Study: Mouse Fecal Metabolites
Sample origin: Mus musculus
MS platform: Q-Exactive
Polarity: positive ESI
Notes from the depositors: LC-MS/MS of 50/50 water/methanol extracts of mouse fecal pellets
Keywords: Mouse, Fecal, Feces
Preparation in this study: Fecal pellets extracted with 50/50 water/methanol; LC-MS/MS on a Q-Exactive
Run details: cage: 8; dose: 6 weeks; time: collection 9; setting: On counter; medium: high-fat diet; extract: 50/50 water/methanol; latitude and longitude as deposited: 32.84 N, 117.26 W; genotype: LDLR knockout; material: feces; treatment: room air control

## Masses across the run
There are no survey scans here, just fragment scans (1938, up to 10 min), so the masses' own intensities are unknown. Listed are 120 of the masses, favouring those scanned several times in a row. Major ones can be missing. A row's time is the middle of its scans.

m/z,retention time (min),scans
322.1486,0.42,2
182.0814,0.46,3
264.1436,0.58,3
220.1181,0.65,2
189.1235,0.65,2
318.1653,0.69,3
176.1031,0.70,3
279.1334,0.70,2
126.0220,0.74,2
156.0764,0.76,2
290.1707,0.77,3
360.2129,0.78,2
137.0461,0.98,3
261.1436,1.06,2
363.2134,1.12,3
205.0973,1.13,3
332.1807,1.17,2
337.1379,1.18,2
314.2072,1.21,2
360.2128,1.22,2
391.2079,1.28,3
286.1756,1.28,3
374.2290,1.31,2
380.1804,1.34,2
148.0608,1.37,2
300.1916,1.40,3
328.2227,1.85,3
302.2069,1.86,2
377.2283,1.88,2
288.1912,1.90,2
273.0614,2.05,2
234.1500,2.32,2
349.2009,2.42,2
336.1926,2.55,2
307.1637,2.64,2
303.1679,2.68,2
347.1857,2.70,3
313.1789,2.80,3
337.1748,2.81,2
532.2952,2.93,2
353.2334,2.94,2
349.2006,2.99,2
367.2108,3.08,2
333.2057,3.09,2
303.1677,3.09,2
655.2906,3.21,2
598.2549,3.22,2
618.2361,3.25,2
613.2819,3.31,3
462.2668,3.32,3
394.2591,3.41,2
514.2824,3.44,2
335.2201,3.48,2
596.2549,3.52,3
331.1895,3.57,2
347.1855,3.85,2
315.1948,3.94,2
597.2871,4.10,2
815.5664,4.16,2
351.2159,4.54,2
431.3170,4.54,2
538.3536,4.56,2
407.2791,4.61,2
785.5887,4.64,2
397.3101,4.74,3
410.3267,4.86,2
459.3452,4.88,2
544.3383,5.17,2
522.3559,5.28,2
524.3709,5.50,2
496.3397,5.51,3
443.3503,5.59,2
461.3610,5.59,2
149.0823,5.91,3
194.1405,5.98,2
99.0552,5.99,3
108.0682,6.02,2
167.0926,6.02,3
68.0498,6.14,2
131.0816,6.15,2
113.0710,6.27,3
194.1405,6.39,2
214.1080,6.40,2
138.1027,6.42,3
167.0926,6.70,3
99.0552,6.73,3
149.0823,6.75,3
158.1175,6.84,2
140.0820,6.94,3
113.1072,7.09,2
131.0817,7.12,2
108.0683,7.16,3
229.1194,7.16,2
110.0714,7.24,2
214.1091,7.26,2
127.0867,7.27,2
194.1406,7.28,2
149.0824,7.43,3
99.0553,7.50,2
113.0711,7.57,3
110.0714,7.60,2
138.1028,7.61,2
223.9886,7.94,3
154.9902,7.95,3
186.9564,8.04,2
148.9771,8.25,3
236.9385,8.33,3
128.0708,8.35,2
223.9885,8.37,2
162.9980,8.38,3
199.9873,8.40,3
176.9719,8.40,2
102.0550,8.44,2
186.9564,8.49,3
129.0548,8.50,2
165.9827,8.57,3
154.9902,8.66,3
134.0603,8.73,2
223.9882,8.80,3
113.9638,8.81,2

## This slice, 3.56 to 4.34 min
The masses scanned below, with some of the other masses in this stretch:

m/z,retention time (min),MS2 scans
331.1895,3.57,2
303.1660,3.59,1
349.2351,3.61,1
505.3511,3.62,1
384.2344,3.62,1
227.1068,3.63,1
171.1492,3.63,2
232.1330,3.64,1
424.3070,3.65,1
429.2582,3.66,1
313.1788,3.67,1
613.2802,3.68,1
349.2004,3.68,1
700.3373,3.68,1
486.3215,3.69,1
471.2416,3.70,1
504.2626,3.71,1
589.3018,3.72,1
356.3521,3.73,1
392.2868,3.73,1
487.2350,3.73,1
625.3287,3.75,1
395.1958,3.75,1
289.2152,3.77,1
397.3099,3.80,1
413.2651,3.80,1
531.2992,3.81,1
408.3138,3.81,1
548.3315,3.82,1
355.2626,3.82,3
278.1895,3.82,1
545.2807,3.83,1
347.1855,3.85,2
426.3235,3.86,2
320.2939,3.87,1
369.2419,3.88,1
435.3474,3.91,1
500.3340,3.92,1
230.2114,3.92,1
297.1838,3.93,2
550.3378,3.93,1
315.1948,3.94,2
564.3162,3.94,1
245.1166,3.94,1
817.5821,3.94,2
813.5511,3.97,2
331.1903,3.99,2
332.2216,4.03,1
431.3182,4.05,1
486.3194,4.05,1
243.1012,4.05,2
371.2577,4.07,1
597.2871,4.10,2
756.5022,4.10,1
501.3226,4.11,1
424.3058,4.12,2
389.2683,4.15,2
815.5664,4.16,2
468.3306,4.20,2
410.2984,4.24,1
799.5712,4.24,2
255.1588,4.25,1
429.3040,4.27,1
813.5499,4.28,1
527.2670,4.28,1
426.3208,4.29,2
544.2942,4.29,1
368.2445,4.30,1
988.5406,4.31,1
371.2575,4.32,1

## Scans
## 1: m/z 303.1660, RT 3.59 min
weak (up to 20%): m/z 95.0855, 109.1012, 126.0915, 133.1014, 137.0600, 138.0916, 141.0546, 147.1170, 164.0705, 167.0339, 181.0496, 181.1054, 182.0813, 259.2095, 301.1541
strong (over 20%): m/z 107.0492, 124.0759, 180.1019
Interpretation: Formula candidates: C12H23N4O5+ 0.14. Small ions: 147.1170 C11H15+, 109.1012 C8H13+, 95.0855 C7H11+.

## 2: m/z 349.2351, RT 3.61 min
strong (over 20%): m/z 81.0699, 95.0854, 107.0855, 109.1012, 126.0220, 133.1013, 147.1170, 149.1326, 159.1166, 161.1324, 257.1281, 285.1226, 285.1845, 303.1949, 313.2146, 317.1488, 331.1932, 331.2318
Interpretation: The ion is C21H33O4+. This scan alone may not settle the call.
Peaks: 313.2146: C21H29O2+ | 303.1949: C19H27O3+ | 285.1845: C19H25O2+ | 161.1324: C12H17+ | 159.1166: C12H15+ | 149.1326: C11H17+ | 147.1170: C11H15+ | 133.1013: C10H13+ | 109.1012: C8H13+ | 107.0855: C8H11+ | 95.0854: C7H11+ | 81.0699: C6H9+
Candidates, with the chance of each: CC12CCC(O)CC1CCC1C2C(O)CC2(C)C1CCC2(O)C(=O)CO as [M+H-H2O]+ 0.25 | CC(=O)C1(O)CCC2C3CCC4CC(O)CCC4(C)C3C(=O)CC21C as [M+H]+ 0.09 | Alfadolone, CC12CC(=O)C3C(CCC4CC(O)CCC43C)C1CCC2C(=O)CO as [M+H]+ 0.08 | CC1(O)OC2OC3CC24C(CCC14)C1CCC2CC(O)CCC2(C)C31 as [M+H]+ 0.05 | CC(O)C1CCC2C3=CC(=O)C4CC(O)C(O)CC4(C)C3CCC21C as [M+H]+ 0.04 | none of these 0.49

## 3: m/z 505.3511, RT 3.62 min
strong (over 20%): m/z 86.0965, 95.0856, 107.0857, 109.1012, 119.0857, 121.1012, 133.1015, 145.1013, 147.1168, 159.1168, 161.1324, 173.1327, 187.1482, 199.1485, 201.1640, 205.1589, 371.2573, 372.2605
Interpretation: Small ions: 173.1327 C13H17+, 161.1324 C12H17+, 159.1168 C12H15+, 147.1168 C11H15+, 145.1013 C11H13+, 133.1015 C10H13+, 121.1012 C9H13+, 119.0857 C9H11+, 109.1012 C8H13+, 107.0857 C8H11+, 95.0856 C7H11+, 86.0965 C5H12N+.

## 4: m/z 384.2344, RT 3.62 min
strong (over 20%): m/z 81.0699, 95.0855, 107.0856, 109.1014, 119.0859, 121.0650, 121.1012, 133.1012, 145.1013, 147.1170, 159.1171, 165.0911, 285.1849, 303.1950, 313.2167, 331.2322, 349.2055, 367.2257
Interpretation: Best ion formula, uncertain: C20H34NO6+.
Peaks: 303.1950: C19H27O3+ | 285.1849: C19H25O2+ | 165.0911: C10H13O2+ | 159.1171: C12H15+ | 147.1170: C11H15+ | 145.1013: C11H13+ | 133.1012: C10H13+ | 121.1012: C9H13+ | 121.0650: C8H9O+ | 119.0859: C9H11+ | 109.1014: C8H13+ | 107.0856: C8H11+ | 95.0855: C7H11+ | 81.0699: C6H9+

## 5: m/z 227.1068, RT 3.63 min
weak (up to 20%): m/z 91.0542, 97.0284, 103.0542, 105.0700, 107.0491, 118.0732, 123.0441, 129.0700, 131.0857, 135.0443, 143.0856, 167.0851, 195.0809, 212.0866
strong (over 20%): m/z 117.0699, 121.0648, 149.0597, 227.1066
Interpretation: [M+H]+ of C15H14O2; best candidate, uncertain: Pinosylvin methyl ether, COc1cc(O)cc(C=Cc2ccccc2)c1. Class: Stilbenes.
Peaks: 227.1066: precursor | 195.0809: C14H11O+ | 167.0851: C13H11+ | 149.0597: C9H9O2+ | 143.0856: C11H11+ | 135.0443: C8H7O2+ | 131.0857: C10H11+ | 129.0700: C10H9+ | 123.0441: C7H7O2+ | 121.0648: C8H9O+ | 117.0699: C9H9+ | 107.0491: C7H7O+ | 105.0700: C8H9+ | 103.0542: C8H7+ | 97.0284: C5H5O2+ | 91.0542: C7H7+
Candidates for C15H14O2 [M+H]+, with the chance of each: Pinosylvin methyl ether, COc1cc(O)cc(C=Cc2ccccc2)c1 0.65 | C=C1C(OC)=CC(=O)C1C=Cc1ccccc1 0.04 | 5-methoxy-2-[(E)-2-phenylethenyl]phenol, COc1ccc(C=Cc2ccccc2)c(O)c1 0.03 | none of these 0.28

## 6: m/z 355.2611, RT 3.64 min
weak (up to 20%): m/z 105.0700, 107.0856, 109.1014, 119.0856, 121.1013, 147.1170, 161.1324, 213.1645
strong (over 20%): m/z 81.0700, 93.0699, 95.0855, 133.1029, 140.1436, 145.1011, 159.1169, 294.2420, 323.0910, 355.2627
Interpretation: Tentatively CC(CCC(=O)O)C1CCC2C3CC(=O)C4CC(O)CCC4(C)C3CCC12C or a related isomer (C24H38O4, [M+H-2H2O]+). Class: Steroids and steroid derivatives.
Peaks: 355.2627: precursor | 213.1645: C16H21+ | 161.1324: C12H17+ | 159.1169: C12H15+ | 147.1170: C11H15+ | 145.1011: C11H13+ | 121.1013: C9H13+ | 119.0856: C9H11+ | 109.1014: C8H13+ | 107.0856: C8H11+ | 105.0700: C8H9+ | 95.0855: C7H11+ | 93.0699: C7H9+ | 81.0700: C6H9+

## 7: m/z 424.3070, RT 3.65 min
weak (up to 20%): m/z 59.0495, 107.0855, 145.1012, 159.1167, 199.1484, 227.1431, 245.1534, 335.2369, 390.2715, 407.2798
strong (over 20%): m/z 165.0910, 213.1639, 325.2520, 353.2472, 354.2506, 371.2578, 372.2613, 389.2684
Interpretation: [M+NH4]+ of C24H38O5; probably 3-alpha-7-beta-12-keto, CC(CCC(=O)O)C1CCC2C3C(O)CC4CC(O)CCC4(C)C3CC(=O)C12C or a near isomer. Class: Steroids and steroid derivatives.
Peaks: 407.2798: C24H39O5+ | 389.2684: C24H37O4+ | 371.2578: C24H35O3+ | 353.2472: C24H33O2+ | 335.2369: C24H31O+ | 325.2520: C23H33O+ | 227.1431: C16H19O+ | 213.1639: C16H21+ | 199.1484: C15H19+ | 165.0910: C10H13O2+ | 159.1167: C12H15+ | 145.1012: C11H13+ | 107.0855: C8H11+ | 59.0495: C3H7O+
Candidates for C24H38O5 [M+NH4]+, with the chance of each: 3-alpha-7-beta-12-keto, CC(CCC(=O)O)C1CCC2C3C(O)CC4CC(O)CCC4(C)C3CC(=O)C12C 0.47 | CC(CCC(=O)O)C1CCC2C3C(=O)C(O)C4CC(O)CCC4(C)C3CCC12C 0.05 | 3alpha,12beta-Dihydroxy-11-oxo-5beta-cholan-24-oic Acid, CC(CCC(=O)O)C1CCC2C3CCC4CC(O)CCC4(C)C3C(=O)C(O)C12C 0.04 | CC(CCC(=O)O)C1CCC2C3OC(=O)CC4CC(O)CCC4(C)C3CCC12C 0.03 | CC(CCC(=O)O)C1CC(=O)C2C3CCC4CC(O)CCC4(C)C3CC(O)C12C 0.03 | none of these 0.38

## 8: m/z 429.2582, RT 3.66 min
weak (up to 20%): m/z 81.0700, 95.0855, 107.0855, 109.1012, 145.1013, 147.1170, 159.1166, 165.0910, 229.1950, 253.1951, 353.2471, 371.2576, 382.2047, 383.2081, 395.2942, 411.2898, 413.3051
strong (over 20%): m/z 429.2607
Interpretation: Best ion formula, uncertain: C24H38NaO5+. This ion alone may not settle the call.
Peaks: 429.2607: precursor | 253.1951: C19H25+ | 229.1950: C17H25+ | 165.0910: C10H13O2+ | 159.1166: C12H15+ | 147.1170: C11H15+ | 145.1013: C11H13+ | 109.1012: C8H13+ | 107.0855: C8H11+ | 95.0855: C7H11+ | 81.0700: C6H9+

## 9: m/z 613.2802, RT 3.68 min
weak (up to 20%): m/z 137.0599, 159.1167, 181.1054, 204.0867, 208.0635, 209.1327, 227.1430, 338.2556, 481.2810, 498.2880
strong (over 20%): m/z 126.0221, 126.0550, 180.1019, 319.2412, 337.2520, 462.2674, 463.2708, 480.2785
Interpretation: Tentatively 3-Sulfocholyltaurine, CC(CCC(=O)NCCS(=O)(=O)O)C1CCC2C3C(O)CC4CC(OS(=O)(=O)O)CCC4(C)C3CC(O)C12C or a related isomer (C26H45NO10S2, [M+NH4]+). Class: Steroids and steroid derivatives.
Peaks: 462.2674: C22H40NO9+ | 227.1430: C16H19O+ | 208.0635: C7H14NO4S+ | 181.1054: C11H17S+ | 180.1019: C10H14NO2+ | 159.1167: C12H15+ | 137.0599: C8H9O2+ | 126.0550: C6H8NO2+ | 126.0221: C2H8NO3S+
Candidates for C26H45NO10S2 [M+NH4]+, with the chance of each: 3-Sulfocholyltaurine, CC(CCC(=O)NCCS(=O)(=O)O)C1CCC2C3C(O)CC4CC(OS(=O)(=O)O)CCC4(C)C3CC(O)C12C 0.28 | CC(CCC(=O)NCCS(=O)(=O)O)C1CCC2C3C(OS(=O)(=O)O)CC4CC(O)CCC4(C)C3CC(O)C12C 0.14 | CC(CCC(=O)NCCS(=O)(=O)O)C1CCC2C3C(O)CC4CC(O)CCC4(C)C3CC(OS(=O)(=O)O)C12C (in silico) 0.03 | none of these 0.55

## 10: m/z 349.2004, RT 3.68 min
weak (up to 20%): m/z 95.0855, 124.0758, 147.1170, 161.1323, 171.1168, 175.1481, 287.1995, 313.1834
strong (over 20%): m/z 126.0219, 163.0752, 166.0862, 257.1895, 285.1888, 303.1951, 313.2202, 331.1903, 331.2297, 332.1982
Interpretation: Ion C20H29O5+, likely [M+H]+ of C20H28O5; structure open.
Peaks: 332.1982: C20H28O4+• | 331.1903: C20H27O4+ | 303.1951: C19H27O3+ | 287.1995: C19H27O2+ | 257.1895: C18H25O+ | 175.1481: C13H19+ | 171.1168: C13H15+ | 163.0752: C10H11O2+ | 161.1323: C12H17+ | 147.1170: C11H15+ | 95.0855: C7H11+

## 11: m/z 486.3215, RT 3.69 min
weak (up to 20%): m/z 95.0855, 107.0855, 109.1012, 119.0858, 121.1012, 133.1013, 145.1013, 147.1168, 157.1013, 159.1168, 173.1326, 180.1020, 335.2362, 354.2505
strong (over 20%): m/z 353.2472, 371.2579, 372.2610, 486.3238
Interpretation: Best ion formula, uncertain: C29H44NO5+.
Peaks: 486.3238: precursor | 371.2579: C24H35O3+ | 353.2472: C24H33O2+ | 335.2362: C24H31O+ | 180.1020: C10H14NO2+ | 173.1326: C13H17+ | 159.1168: C12H15+ | 157.1013: C12H13+ | 147.1168: C11H15+ | 145.1013: C11H13+ | 133.1013: C10H13+ | 121.1012: C9H13+ | 119.0858: C9H11+ | 109.1012: C8H13+ | 107.0855: C8H11+ | 95.0855: C7H11+

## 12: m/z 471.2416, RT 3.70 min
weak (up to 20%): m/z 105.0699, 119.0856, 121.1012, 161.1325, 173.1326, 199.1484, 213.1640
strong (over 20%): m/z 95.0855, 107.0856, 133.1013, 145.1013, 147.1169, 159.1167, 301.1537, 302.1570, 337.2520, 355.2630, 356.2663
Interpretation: Best ion formula, uncertain: C24H39O7S+. Class: Steroids and steroid derivatives.
Peaks: 213.1640: C16H21+ | 199.1484: C15H19+ | 173.1326: C13H17+ | 161.1325: C12H17+ | 159.1167: C12H15+ | 147.1169: C11H15+ | 145.1013: C11H13+ | 133.1013: C10H13+ | 121.1012: C9H13+ | 119.0856: C9H11+ | 107.0856: C8H11+ | 105.0699: C8H9+ | 95.0855: C7H11+

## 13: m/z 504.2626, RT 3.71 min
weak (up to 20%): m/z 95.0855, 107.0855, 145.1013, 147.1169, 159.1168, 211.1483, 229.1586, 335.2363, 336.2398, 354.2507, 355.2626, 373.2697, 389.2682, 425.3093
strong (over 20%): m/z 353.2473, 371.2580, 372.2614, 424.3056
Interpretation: Best ion formula, uncertain: C24H42NO8S+.

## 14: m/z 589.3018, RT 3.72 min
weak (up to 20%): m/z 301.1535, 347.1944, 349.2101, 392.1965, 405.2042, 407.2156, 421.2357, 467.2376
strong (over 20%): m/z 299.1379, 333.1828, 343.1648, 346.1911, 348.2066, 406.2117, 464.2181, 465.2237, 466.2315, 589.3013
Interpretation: Ion C33H41N4O6+, likely [M+H]+ of C33H40N4O6; structure open. Class: Tetrapyrroles and derivatives.
Peaks: 589.3013: precursor | 466.2315: C26H32N3O5+ | 465.2237: C26H31N3O5+• | 464.2181: C26H30N3O5+ | 406.2117: C24H28N3O3+ | 392.1965: C23H26N3O3+ | 348.2066: C22H26N3O+ | 346.1911: C22H24N3O+ | 343.1648: C19H23N2O4+ | 301.1535: C17H21N2O3+ | 299.1379: C17H19N2O3+
Candidates for C33H40N4O6 [M+H]+, with the chance of each: CC=C1C(=CC2=NC(=Cc3[nH]c(CC4NC(=O)C(CC)=C4C)c(C)c3CCC(=O)O)C(CCC(=O)O)=C2C)NC(=O)C1C (in silico) 0.13 | none of these 0.87

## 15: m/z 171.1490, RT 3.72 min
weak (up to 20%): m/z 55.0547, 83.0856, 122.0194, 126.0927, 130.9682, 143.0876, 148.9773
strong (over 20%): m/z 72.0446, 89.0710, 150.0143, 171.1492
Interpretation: [M+H]+ of C9H18N2O; best candidate, uncertain: 3-Cyclohexyl-1,1-dimethylurea, CN(C)C(=O)NC1CCCCC1.
Peaks: 171.1492: precursor | 89.0710: C3H9N2O+ | 83.0856: C6H11+ | 72.0446: C3H6NO+ | 55.0547: C4H7+
Candidates for C9H18N2O [M+H]+, with the chance of each: 3-Cyclohexyl-1,1-dimethylurea, CN(C)C(=O)NC1CCCCC1 0.62 | none of these 0.38

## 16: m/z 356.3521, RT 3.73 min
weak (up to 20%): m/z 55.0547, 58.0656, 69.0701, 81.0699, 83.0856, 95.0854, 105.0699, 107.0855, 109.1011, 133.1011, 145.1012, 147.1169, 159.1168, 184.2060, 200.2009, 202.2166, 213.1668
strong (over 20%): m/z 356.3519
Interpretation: Best ion formula, uncertain: C22H46NO2+.
Peaks: 356.3519: precursor | 202.2166: C12H28NO+ | 200.2009: C12H26NO+ | 184.2060: C12H26N+ | 147.1169: C11H15+ | 133.1011: C10H13+ | 109.1011: C8H13+ | 107.0855: C8H11+ | 105.0699: C8H9+ | 95.0854: C7H11+ | 83.0856: C6H11+ | 81.0699: C6H9+ | 69.0701: C5H9+ | 58.0656: C3H8N+ | 55.0547: C4H7+

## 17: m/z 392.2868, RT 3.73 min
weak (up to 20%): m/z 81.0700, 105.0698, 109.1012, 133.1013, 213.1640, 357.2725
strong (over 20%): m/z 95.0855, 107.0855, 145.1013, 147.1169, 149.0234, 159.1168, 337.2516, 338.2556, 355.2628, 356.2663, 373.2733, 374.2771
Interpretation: The ion is C24H39O4+. Class: Steroids and steroid derivatives. The selected precursor is its M+1 isotope peak.

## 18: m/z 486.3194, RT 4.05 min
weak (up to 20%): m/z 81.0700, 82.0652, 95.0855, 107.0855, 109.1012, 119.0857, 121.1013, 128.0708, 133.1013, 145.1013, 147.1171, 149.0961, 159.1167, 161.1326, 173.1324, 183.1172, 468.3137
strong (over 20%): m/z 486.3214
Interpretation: The ion is C29H44NO5+.
Peaks: 486.3214: precursor | 468.3137: C29H42NO4+ | 183.1172: C14H15+ | 173.1324: C13H17+ | 161.1326: C12H17+ | 159.1167: C12H15+ | 149.0961: C10H13O+ | 147.1171: C11H15+ | 145.1013: C11H13+ | 133.1013: C10H13+ | 128.0708: C6H10NO2+ | 121.1013: C9H13+ | 119.0857: C9H11+ | 109.1012: C8H13+ | 107.0855: C8H11+ | 95.0855: C7H11+ | 82.0652: C5H8N+ | 81.0700: C6H9+

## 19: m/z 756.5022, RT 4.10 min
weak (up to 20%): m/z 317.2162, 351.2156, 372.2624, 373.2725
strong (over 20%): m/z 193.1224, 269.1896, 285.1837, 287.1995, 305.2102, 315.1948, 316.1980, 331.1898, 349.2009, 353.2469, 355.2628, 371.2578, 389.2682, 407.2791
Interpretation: Unknown.

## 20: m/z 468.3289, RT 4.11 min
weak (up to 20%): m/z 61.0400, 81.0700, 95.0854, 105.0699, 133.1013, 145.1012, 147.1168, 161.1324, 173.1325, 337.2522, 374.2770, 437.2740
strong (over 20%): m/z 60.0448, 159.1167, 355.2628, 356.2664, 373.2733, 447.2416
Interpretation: The ion is C26H46NO6+. Class: Steroids and steroid derivatives.
Peaks: 373.2733: C24H37O3+ | 355.2628: C24H35O2+ | 337.2522: C24H33O+ | 173.1325: C13H17+ | 161.1324: C12H17+ | 159.1167: C12H15+ | 147.1168: C11H15+ | 145.1012: C11H13+ | 133.1013: C10H13+ | 105.0699: C8H9+ | 95.0854: C7H11+ | 81.0700: C6H9+

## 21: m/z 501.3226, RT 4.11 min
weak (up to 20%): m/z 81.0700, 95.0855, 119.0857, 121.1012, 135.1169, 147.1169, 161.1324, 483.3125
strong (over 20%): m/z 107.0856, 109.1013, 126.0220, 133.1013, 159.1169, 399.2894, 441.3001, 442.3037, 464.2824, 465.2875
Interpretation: The ion is C30H45O6+.
Peaks: 483.3125: C30H43O5+ | 441.3001: C28H41O4+ | 399.2894: C26H39O3+ | 161.1324: C12H17+ | 159.1169: C12H15+ | 147.1169: C11H15+ | 135.1169: C10H15+ | 133.1013: C10H13+ | 121.1012: C9H13+ | 119.0857: C9H11+ | 109.1013: C8H13+ | 107.0856: C8H11+ | 95.0855: C7H11+ | 81.0700: C6H9+

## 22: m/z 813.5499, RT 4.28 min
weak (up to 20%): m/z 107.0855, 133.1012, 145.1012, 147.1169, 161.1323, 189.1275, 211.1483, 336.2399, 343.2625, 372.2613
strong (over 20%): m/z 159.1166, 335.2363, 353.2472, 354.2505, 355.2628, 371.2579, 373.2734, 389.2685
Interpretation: The ion is C48H77O10+. Class: Steroids and steroid derivatives.
Peaks: 389.2685: C24H37O4+ | 373.2734: C24H37O3+ | 371.2579: C24H35O3+ | 355.2628: C24H35O2+ | 353.2472: C24H33O2+ | 343.2625: C23H35O2+ | 335.2363: C24H31O+ | 211.1483: C16H19+ | 189.1275: C13H17O+ | 161.1323: C12H17+ | 159.1166: C12H15+ | 147.1169: C11H15+ | 145.1012: C11H13+ | 133.1012: C10H13+ | 107.0855: C8H11+

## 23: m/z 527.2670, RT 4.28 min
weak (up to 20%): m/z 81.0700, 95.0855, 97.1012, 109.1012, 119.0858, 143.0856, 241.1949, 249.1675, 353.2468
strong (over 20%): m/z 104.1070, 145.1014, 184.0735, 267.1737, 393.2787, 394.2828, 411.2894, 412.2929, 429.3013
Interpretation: Small ions: 145.1014 C11H13+, 143.0856 C11H11+, 119.0858 C9H11+, 109.1012 C8H13+, 104.1070 C5H14NO+, 97.1012 C7H13+, 95.0855 C7H11+, 81.0700 C6H9+.

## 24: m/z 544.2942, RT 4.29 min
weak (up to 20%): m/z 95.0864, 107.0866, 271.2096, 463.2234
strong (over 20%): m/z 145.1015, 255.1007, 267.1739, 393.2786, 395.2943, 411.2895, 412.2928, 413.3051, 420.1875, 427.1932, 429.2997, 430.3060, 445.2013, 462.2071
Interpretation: The ion is C27H46NO8S+. This scan alone may not settle the call.

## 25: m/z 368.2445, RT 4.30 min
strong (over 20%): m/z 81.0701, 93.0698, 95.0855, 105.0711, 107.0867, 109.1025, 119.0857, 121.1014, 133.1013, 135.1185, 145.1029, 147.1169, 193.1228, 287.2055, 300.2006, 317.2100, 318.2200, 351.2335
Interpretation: Ion C20H34NO5+, likely [M+NH4]+ of C20H30O5; structure open.

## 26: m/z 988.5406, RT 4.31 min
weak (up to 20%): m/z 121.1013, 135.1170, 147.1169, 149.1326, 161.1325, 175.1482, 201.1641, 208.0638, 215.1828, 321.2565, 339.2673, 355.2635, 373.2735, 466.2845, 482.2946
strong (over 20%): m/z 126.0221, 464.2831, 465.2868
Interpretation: Small ions: 161.1325 C12H17+, 149.1326 C11H17+, 147.1169 C11H15+, 135.1170 C10H15+.

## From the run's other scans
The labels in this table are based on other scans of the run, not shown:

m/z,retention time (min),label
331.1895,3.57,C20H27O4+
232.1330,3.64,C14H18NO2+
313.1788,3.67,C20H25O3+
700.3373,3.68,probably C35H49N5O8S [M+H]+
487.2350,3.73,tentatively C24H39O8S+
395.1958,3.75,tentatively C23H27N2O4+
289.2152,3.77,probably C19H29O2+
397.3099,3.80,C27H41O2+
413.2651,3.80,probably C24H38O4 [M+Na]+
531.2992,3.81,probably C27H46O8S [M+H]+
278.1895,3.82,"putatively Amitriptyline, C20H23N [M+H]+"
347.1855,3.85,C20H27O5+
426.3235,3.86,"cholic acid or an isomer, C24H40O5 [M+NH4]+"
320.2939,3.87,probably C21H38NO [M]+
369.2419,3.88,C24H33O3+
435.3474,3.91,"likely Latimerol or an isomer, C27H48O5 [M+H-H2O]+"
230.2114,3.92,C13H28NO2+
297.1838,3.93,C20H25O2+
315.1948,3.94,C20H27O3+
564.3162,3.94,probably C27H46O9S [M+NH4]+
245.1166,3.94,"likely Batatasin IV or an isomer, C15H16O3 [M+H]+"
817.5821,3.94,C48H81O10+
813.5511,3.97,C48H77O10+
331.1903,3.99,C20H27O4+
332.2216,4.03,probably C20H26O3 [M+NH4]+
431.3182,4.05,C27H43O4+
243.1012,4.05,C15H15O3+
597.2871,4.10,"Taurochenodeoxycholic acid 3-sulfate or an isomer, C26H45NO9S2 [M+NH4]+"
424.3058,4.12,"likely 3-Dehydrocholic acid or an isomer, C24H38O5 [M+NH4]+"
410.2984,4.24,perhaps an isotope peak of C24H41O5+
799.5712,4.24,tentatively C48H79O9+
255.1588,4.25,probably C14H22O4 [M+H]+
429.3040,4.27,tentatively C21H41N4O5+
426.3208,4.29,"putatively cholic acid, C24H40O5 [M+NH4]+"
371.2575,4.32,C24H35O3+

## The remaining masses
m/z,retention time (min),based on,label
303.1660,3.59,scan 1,no label
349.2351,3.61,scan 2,probably C21H33O4+
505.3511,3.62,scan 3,no label
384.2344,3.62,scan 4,tentatively C20H34NO6+
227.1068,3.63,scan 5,"tentatively Pinosylvin methyl ether, C15H14O2 [M+H]+"
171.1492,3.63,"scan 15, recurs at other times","tentatively 3-Cyclohexyl-1,1-dimethylurea, C9H18N2O [M+H]+ (perhaps background, or a peak's tail)"
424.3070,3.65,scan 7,"likely 3-alpha-7-beta-12-keto or an isomer, C24H38O5 [M+NH4]+"
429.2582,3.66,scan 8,tentatively C24H38NaO5+
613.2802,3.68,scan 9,"tentatively 3-Sulfocholyltaurine or an isomer, C26H45NO10S2 [M+NH4]+"
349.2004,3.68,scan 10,probably C20H28O5 [M+H]+
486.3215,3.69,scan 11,tentatively C29H44NO5+
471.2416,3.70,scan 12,tentatively C24H39O7S+
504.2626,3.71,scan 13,tentatively C24H42NO8S+
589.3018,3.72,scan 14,probably C33H40N4O6 [M+H]+
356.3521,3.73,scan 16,tentatively C22H46NO2+
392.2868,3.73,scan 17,perhaps an isotope peak of C24H39O4+
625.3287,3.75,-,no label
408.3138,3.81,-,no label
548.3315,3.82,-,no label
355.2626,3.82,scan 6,"tentatively CC(CCC(=O)O)C1CCC2C3CC(=O)C4CC(O)CCC4(C)C3CCC12C or an isomer, C24H38O4 [M+H-2H2O]+"
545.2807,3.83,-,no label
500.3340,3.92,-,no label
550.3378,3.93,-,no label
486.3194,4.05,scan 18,C29H44NO5+
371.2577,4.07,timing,probably [M+H-2H2O]+ of the molecule that gives 424.3058 (likely 3-Dehydrocholic acid or an isomer)
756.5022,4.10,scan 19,no label
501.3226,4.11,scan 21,C30H45O6+
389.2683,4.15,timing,probably [M+H-H2O]+ of the molecule that gives 424.3058 (likely 3-Dehydrocholic acid or an isomer)
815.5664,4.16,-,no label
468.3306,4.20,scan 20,C26H46NO6+
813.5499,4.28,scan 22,C48H77O10+
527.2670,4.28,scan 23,no label
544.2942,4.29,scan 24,probably C27H46NO8S+
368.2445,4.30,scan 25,probably C20H30O5 [M+NH4]+
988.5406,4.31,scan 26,no label

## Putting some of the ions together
- At 4.12 min, 3 masses probably come from one molecule, likely 3-Dehydrocholic acid or an isomer (C24H38O5): 424.3058 [M+NH4]+, 389.2683 [M+H-H2O]+ and 371.2577 [M+H-2H2O]+.